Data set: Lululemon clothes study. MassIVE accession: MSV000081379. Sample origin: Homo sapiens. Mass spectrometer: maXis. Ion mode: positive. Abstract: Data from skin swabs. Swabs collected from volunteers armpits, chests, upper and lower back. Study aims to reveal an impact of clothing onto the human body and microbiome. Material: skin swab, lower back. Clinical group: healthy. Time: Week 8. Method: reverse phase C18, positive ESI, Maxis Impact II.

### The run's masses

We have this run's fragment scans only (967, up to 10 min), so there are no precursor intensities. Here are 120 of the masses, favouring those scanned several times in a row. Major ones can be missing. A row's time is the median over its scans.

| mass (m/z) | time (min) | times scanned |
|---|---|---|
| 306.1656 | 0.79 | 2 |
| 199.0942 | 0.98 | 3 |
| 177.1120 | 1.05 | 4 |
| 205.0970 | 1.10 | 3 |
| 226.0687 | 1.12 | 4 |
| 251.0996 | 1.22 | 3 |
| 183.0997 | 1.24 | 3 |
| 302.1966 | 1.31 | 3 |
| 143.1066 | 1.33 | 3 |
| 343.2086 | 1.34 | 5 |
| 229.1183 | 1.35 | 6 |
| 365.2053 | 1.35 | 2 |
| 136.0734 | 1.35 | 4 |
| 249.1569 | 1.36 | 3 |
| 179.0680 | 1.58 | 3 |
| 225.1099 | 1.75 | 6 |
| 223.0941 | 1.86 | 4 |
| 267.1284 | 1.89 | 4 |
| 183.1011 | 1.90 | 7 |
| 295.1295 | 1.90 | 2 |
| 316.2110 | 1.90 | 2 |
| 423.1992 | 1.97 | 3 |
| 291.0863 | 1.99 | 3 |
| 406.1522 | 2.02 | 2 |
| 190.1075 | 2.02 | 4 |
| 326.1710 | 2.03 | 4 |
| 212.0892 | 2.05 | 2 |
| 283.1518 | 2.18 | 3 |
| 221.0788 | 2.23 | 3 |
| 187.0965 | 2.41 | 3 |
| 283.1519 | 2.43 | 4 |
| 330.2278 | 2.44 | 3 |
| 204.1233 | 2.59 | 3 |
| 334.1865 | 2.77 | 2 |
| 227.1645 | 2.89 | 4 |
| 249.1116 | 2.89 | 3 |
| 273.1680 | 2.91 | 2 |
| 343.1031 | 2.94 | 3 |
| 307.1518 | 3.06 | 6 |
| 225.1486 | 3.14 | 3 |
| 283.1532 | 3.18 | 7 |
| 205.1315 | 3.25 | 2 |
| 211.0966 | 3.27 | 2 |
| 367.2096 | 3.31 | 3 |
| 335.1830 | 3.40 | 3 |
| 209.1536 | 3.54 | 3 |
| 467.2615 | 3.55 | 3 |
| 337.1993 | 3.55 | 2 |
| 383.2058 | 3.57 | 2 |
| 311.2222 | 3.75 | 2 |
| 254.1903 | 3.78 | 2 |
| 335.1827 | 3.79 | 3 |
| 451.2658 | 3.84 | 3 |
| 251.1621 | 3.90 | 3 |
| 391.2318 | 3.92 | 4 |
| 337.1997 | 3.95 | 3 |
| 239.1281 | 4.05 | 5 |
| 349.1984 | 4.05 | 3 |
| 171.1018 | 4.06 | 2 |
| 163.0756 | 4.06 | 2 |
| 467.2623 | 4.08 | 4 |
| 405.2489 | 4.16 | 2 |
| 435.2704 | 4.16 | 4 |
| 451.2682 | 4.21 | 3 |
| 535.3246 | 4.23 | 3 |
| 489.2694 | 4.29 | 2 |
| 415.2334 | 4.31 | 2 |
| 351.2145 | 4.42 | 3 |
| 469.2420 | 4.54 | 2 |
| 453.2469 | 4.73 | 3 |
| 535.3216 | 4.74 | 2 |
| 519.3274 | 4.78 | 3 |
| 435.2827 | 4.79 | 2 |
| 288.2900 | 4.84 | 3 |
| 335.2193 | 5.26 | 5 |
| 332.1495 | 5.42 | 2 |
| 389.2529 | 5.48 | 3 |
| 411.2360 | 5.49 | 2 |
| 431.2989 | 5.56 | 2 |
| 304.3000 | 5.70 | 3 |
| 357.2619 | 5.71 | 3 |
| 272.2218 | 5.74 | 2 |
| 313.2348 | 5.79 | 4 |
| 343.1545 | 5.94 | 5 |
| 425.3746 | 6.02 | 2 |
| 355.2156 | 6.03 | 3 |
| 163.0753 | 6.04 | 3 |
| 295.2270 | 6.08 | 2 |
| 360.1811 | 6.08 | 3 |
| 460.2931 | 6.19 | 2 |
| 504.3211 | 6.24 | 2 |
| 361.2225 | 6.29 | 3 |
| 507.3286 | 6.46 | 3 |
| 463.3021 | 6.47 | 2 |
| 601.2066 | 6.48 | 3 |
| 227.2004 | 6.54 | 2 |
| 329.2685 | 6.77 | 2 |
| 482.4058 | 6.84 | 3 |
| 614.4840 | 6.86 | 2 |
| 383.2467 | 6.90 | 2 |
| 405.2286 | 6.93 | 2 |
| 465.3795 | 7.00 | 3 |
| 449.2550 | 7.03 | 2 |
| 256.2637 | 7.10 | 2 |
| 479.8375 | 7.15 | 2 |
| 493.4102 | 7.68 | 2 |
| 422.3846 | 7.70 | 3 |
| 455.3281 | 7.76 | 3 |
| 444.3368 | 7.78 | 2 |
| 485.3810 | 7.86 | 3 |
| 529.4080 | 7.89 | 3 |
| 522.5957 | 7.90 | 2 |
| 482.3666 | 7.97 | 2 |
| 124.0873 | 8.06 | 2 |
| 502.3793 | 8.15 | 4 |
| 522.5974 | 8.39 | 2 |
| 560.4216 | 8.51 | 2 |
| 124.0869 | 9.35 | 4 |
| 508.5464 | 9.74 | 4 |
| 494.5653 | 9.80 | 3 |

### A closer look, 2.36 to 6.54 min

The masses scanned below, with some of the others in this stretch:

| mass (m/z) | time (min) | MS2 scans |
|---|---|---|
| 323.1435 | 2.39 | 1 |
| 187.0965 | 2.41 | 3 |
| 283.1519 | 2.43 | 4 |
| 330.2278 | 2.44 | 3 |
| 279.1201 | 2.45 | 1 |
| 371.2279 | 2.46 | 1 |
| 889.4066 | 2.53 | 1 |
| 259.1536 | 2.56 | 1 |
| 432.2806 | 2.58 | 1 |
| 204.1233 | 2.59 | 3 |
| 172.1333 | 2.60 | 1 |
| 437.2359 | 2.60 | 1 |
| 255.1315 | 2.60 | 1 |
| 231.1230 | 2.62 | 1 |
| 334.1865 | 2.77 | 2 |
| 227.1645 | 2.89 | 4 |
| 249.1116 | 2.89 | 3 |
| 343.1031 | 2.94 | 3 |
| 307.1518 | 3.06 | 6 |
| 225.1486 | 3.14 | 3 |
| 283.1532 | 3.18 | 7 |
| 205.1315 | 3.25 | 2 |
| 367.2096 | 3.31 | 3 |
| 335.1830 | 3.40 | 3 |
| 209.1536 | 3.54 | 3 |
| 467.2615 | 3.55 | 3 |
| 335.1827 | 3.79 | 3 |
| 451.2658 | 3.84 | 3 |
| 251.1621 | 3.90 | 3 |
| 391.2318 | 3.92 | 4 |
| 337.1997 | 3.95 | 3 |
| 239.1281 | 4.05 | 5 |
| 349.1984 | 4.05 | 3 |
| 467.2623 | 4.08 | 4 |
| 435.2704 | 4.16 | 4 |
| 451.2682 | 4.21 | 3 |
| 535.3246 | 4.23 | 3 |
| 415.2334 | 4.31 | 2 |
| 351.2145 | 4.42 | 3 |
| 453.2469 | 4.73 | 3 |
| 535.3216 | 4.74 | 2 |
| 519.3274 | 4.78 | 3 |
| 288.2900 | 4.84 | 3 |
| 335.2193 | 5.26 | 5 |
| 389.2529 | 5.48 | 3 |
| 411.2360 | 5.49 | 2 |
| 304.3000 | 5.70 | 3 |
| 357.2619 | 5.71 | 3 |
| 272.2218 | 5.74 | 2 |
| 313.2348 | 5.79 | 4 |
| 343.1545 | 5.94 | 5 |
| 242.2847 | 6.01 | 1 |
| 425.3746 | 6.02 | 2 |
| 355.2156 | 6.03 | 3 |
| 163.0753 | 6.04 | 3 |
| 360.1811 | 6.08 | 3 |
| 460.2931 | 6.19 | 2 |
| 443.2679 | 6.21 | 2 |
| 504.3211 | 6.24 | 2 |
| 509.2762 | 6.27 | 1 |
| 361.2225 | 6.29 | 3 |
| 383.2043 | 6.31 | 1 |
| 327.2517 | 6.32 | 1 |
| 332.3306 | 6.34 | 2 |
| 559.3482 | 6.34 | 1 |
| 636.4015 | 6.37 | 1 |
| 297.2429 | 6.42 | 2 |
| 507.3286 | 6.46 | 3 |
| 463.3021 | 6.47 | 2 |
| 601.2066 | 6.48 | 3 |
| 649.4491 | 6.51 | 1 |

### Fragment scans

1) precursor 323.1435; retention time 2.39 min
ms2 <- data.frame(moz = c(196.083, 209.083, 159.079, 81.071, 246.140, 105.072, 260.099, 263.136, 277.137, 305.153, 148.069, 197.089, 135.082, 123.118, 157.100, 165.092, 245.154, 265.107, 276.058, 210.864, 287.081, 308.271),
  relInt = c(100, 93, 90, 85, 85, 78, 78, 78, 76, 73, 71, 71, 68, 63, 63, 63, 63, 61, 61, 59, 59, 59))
Mass differences fit CH2O2 to 277.137. Best ion formula, uncertain: C15H24NaO6+. The call may need more than this one scan.

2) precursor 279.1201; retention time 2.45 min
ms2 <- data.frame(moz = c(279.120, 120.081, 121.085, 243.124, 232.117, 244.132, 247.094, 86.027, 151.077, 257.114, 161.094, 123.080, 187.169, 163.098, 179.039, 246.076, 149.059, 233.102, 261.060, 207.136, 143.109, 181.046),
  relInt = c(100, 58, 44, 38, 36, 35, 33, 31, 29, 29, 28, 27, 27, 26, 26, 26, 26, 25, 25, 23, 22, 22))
Mass differences fit CH4O to 247.094. Low-mass fragments fit 121.085 C5H13O3+.

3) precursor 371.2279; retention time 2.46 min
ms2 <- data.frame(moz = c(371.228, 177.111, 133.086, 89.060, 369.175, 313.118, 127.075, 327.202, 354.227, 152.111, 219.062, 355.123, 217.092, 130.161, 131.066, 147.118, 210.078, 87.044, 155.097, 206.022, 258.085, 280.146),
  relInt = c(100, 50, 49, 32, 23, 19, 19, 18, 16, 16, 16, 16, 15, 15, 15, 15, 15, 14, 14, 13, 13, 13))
Best ion formula, uncertain: C16H35O9+. A better scan would help confirm this. Some main peaks are unassigned, so the spectrum may be mixed.

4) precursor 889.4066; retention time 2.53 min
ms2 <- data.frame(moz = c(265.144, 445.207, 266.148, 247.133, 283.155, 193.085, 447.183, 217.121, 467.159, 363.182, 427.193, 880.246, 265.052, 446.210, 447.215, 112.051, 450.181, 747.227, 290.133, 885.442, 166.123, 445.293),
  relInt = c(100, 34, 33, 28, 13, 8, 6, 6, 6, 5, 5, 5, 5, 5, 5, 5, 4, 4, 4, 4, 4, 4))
Best ion formula, uncertain: C42H65O20+.

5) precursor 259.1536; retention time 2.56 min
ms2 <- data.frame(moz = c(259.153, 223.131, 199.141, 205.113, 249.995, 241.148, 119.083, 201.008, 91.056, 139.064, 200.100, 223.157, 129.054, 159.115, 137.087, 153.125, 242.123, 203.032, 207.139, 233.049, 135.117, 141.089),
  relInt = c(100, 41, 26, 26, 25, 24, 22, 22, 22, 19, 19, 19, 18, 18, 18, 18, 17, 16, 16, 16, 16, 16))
Mass differences fit 2 H2O to 223.131. Best ion formula, uncertain: C13H23O5+. A better scan would help confirm this. Some main peaks are unassigned, so the spectrum may be mixed.

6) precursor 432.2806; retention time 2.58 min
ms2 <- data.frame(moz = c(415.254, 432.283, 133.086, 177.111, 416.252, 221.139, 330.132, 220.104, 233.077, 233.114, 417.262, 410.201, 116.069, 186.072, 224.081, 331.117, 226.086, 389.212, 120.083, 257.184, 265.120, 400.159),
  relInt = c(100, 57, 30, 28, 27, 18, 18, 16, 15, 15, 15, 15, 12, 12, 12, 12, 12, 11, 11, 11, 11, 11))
Mass differences fit NH3 to 415.254. Ion formula C18H42NO10+; adduct and structure open. A better scan would help confirm this.

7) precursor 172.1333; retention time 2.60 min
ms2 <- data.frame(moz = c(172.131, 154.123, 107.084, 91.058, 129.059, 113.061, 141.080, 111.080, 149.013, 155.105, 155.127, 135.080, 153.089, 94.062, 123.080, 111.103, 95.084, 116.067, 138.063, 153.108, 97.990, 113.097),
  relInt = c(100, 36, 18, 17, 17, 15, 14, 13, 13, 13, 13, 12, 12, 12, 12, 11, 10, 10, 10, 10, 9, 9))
Mass differences fit H2O to 154.123, C3H9N to 113.061. Ion C9H18NO2+, likely [M+H]+ of C9H17NO2; structure open.

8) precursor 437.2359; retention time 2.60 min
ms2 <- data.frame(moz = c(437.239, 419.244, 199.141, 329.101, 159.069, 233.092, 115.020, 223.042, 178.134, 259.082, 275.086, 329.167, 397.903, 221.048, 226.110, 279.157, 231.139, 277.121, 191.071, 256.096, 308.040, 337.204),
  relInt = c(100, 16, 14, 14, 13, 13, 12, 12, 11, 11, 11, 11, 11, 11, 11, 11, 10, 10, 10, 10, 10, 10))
Best ion formula, uncertain: C18H38NaO10+. This ion alone may not settle the call.

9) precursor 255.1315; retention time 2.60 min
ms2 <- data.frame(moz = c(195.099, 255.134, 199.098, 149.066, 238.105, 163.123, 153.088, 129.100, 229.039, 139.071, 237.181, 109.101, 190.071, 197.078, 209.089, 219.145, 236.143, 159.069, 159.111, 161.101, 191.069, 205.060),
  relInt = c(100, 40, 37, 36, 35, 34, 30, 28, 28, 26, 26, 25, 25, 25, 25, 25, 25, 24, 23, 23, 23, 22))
Mass differences fit NH3 to 238.105, C2H6O to 209.089.

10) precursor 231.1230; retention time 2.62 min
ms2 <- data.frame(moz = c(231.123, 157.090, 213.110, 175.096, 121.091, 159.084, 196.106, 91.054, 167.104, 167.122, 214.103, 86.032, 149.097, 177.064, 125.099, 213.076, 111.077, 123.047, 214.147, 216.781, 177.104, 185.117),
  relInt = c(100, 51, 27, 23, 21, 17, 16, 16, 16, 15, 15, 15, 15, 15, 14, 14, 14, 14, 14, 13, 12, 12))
Mass differences fit CH2O2 to 185.117. Best ion formula, uncertain: C11H19O5+. A better scan would help confirm this. Some main peaks are unassigned, so the spectrum may be mixed.

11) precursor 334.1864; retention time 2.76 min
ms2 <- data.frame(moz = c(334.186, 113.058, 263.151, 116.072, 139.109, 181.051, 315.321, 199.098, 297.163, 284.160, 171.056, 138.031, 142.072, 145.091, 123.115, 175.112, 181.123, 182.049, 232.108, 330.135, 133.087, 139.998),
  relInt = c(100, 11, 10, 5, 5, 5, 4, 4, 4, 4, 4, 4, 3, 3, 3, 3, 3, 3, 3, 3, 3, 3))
Low-mass fragments fit 116.072 C5H10NO2+.

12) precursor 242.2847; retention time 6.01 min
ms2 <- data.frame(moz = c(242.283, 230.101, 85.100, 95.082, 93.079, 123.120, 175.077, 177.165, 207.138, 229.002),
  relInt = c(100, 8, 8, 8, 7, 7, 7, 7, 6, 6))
Best ion formula, uncertain: C16H36N+.

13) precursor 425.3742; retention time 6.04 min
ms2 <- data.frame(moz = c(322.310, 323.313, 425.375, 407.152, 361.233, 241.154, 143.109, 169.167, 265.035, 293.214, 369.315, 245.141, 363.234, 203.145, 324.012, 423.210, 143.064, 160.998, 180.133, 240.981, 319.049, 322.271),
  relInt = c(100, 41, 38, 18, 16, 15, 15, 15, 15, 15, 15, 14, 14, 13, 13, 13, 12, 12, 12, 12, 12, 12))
Mass differences fit C4H8 to 369.315. Best ion formula, uncertain: C25H49N2O3+. A better scan would help confirm this. Some main peaks are unassigned, so the spectrum may be mixed.

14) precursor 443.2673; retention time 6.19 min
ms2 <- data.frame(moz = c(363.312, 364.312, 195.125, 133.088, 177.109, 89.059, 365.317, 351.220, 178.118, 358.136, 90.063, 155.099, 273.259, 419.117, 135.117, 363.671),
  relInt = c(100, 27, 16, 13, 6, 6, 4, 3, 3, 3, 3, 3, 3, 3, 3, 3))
Mass differences fit SO3 to 363.312. Likely CCCCCCCCCCCCOCCOCCOCCOCCOS(=O)(=O)O or a close isomer (C20H42O8S, [M+H]+). Class: Organic sulfuric acids and derivatives.

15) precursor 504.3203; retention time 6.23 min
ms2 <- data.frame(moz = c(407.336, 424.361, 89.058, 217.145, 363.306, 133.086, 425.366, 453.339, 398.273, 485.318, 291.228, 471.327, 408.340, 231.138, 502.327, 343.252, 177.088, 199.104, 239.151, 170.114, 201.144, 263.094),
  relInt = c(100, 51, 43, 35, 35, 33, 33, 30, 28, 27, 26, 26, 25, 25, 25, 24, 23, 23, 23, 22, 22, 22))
Best ion formula, uncertain: C22H50NO9S+. A better scan would help confirm this.

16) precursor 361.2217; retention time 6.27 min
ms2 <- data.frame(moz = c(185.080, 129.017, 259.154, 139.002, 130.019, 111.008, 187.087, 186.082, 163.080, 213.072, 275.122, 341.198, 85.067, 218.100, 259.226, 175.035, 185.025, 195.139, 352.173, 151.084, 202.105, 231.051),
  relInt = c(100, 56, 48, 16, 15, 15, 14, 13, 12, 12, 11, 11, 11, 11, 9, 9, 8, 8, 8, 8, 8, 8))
Peaks explained: 185.080 C9H13O4+, 129.017 C5H5O4+. Tentatively Tributyl citrate, CCCCOC(=O)CC(O)(CC(=O)OCCCC)C(=O)OCCCC (C18H32O7, [M+H]+).
Structure candidates for C18H32O7 [M+H]+, most likely first: Tributyl citrate, CCCCOC(=O)CC(O)(CC(=O)OCCCC)C(=O)OCCCC (0.56); CCCCOC(=O)CC(O)(CC(=O)OCC(C)C)C(=O)OCCCC (0.25); tris(2-methylpropyl) 2-hydroxypropane-1,2,3-tricarboxylate, CC(C)COC(=O)CC(O)(CC(=O)OCC(C)C)C(=O)OCC(C)C (0.06); CCCCOC(=O)CC(O)(CC(=O)OCC(C)C)C(=O)OCC(C)C (0.04); something else (0.09)

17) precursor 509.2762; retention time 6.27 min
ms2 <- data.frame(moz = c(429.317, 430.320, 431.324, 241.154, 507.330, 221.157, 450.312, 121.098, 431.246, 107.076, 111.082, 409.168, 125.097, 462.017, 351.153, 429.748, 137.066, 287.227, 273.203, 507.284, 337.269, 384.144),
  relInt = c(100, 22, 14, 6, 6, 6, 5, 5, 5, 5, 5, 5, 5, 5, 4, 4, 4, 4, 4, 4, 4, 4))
Tentatively C12-alkyl-5-ethoxy-sulfate, CCCCCCCCCCCCOCCOCCOCCOCCOCCOS(=O)(=O)O or a related isomer (C22H46O9S, [M+Na]+). This ion alone may not settle the call.

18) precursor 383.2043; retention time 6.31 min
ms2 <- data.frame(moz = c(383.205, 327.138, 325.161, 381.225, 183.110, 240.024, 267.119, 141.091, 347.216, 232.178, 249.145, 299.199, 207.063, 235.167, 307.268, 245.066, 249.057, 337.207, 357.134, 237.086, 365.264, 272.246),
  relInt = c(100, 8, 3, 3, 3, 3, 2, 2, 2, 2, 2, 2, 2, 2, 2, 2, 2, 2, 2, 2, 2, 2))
Elutes with scan 16, and the two masses fit one molecule, C18H32O7, as [M+H]+ there and [M+Na]+ here. Tentatively Tributyl citrate, CCCCOC(=O)CC(O)(CC(=O)OCCCC)C(=O)OCCCC (C18H32O7, [M+Na]+).

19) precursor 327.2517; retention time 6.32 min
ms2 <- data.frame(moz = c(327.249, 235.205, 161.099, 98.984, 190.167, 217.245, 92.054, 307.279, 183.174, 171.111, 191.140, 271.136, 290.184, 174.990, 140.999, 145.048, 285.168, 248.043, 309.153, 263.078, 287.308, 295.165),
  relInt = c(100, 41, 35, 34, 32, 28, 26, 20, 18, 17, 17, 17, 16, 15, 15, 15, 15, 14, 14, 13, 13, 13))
Best ion formula, uncertain: C19H35O4+. A better scan would help confirm this. Some main peaks are unassigned, so the spectrum may be mixed.

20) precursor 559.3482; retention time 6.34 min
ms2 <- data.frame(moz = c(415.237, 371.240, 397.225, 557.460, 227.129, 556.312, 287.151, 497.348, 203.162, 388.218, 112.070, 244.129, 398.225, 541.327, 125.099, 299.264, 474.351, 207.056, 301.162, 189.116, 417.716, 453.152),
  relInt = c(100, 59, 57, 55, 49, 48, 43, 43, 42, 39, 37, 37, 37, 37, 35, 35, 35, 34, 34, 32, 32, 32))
Best ion formula, uncertain: C29H51O10+. A better scan would help confirm this. Some main peaks are unassigned, so the spectrum may be mixed.

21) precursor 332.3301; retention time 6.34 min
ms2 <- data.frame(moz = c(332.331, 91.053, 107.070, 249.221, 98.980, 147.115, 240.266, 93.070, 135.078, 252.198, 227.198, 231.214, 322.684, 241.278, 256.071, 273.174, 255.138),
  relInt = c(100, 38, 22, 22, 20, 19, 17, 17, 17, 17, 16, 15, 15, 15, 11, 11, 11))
Best ion formula, uncertain: C23H42N+.

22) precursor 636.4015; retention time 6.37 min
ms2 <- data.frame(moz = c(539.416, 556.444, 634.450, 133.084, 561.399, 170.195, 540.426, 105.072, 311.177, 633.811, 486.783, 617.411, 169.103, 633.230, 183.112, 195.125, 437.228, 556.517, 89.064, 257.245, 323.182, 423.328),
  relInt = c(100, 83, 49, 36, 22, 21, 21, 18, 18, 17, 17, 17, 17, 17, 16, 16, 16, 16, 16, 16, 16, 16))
Best ion formula, uncertain: C28H62NO12S+. A better scan would help confirm this.

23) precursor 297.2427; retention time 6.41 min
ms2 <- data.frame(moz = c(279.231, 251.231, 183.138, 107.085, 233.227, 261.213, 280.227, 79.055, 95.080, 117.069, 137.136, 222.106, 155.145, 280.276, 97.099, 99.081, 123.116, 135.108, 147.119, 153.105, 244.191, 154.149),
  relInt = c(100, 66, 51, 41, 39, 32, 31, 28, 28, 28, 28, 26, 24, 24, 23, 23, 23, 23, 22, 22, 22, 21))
Mass differences fit H2O to 279.231, CH2O2 + H2O to 233.227. Best ion formula, uncertain: C18H33O3+. Some main peaks are unassigned, so the spectrum may be mixed.

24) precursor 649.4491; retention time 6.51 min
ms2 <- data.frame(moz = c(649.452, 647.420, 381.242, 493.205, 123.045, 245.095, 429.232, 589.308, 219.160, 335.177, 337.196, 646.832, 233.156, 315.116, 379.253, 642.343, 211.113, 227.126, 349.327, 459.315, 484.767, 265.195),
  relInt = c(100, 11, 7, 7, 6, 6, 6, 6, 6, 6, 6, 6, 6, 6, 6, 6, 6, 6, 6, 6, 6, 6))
Best ion formula, uncertain: C32H66NaO11+. This ion alone may not settle the call.

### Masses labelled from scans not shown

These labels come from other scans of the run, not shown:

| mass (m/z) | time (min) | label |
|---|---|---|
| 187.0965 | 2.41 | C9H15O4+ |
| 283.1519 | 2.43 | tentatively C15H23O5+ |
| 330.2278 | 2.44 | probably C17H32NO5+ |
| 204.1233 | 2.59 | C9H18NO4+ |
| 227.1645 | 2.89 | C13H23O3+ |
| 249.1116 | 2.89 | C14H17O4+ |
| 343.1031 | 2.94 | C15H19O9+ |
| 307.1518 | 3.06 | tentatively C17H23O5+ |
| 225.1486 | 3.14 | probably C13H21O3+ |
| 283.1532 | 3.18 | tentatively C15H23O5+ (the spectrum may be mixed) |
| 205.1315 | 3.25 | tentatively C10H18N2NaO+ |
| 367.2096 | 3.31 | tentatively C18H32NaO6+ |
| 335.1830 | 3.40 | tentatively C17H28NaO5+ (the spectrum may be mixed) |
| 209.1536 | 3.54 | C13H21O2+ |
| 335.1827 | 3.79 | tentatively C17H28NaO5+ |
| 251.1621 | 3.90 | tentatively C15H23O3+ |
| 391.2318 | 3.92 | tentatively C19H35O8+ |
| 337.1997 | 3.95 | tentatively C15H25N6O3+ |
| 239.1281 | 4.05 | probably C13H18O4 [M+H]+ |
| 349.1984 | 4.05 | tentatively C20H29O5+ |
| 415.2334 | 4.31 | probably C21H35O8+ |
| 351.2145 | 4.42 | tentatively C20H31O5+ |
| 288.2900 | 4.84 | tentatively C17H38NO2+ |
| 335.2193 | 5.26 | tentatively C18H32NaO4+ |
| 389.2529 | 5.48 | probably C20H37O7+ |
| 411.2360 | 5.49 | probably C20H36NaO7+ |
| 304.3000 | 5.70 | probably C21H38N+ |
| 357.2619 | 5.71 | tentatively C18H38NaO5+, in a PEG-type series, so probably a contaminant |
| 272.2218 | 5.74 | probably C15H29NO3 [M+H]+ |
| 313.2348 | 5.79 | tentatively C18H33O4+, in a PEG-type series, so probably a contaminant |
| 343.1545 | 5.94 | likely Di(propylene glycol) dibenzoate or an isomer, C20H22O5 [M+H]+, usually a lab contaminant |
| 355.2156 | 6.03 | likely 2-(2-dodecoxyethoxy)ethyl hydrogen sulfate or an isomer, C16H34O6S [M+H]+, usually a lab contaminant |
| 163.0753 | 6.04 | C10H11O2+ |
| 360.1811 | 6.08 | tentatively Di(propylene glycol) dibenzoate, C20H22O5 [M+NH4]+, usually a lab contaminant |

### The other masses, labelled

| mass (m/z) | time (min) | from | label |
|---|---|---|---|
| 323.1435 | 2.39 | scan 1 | tentatively C15H24NaO6+ |
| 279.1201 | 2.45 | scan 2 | unlabelled |
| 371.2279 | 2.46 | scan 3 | tentatively C16H35O9+ (the spectrum may be mixed) |
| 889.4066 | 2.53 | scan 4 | tentatively C42H65O20+ |
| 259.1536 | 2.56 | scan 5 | tentatively C13H23O5+ (the spectrum may be mixed) |
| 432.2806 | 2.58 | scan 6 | probably C18H42NO10+ |
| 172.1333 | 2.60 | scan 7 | probably C9H17NO2 [M+H]+ |
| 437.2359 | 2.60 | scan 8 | tentatively C18H38NaO10+ |
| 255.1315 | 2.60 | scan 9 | unlabelled |
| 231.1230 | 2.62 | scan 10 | tentatively C11H19O5+ (the spectrum may be mixed) |
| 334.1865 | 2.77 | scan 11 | unlabelled |
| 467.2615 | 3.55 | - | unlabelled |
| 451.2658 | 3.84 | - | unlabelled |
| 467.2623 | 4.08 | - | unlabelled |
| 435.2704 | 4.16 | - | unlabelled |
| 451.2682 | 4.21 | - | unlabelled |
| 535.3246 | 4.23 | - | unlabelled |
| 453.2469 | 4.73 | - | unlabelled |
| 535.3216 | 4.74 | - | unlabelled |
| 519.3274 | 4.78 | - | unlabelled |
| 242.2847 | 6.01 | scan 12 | tentatively C16H36N+ |
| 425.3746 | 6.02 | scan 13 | tentatively C25H49N2O3+ (the spectrum may be mixed) |
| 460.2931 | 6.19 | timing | probably [M+NH4]+ of the molecule that gives 443.2679 (likely CCCCCCCCCCCCOCCOCCOCCOCCOS(=O)(=O)O or an isomer), usually a lab contaminant |
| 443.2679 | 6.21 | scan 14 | likely CCCCCCCCCCCCOCCOCCOCCOCCOS(=O)(=O)O or an isomer, C20H42O8S [M+H]+, usually a lab contaminant |
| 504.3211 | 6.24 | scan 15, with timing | probably [M+NH4]+ of the molecule that gives 509.2762 (tentatively C12-alkyl-5-ethoxy-sulfate or an isomer), usually a lab contaminant |
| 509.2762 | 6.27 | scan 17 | tentatively C12-alkyl-5-ethoxy-sulfate or an isomer, C22H46O9S [M+Na]+, usually a lab contaminant |
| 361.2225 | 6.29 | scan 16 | tentatively Tributyl citrate, C18H32O7 [M+H]+, usually a lab contaminant |
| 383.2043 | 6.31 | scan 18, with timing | probably [M+Na]+ of the molecule that gives 361.2225 (tentatively Tributyl citrate), usually a lab contaminant |
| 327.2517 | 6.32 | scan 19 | tentatively C19H35O4+ (the spectrum may be mixed) |
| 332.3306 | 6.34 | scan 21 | tentatively C23H42N+ |
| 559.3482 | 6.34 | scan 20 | tentatively C29H51O10+ (the spectrum may be mixed) |
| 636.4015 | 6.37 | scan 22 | tentatively C28H62NO12S+ |
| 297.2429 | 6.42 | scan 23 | tentatively C18H33O3+ (the spectrum may be mixed) |
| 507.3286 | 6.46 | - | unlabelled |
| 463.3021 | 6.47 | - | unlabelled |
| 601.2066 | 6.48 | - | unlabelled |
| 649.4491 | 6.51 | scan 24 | tentatively C32H66NaO11+ |

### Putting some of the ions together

- At 6.21 min, 2 masses probably come from one molecule, likely CCCCCCCCCCCCOCCOCCOCCOCCOS(=O)(=O)O or an isomer (C20H42O8S), usually a lab contaminant: 443.2679 [M+H]+ and 460.2931 [M+NH4]+.
- At 6.27 min, 2 masses probably come from one molecule, tentatively C12-alkyl-5-ethoxy-sulfate or an isomer (C22H46O9S), usually a lab contaminant: 509.2762 [M+Na]+ and 504.3211 [M+NH4]+.
- At 6.29 min, 2 masses probably come from one molecule, tentatively Tributyl citrate (C18H32O7), usually a lab contaminant: 361.2225 [M+H]+ and 383.2043 [M+Na]+.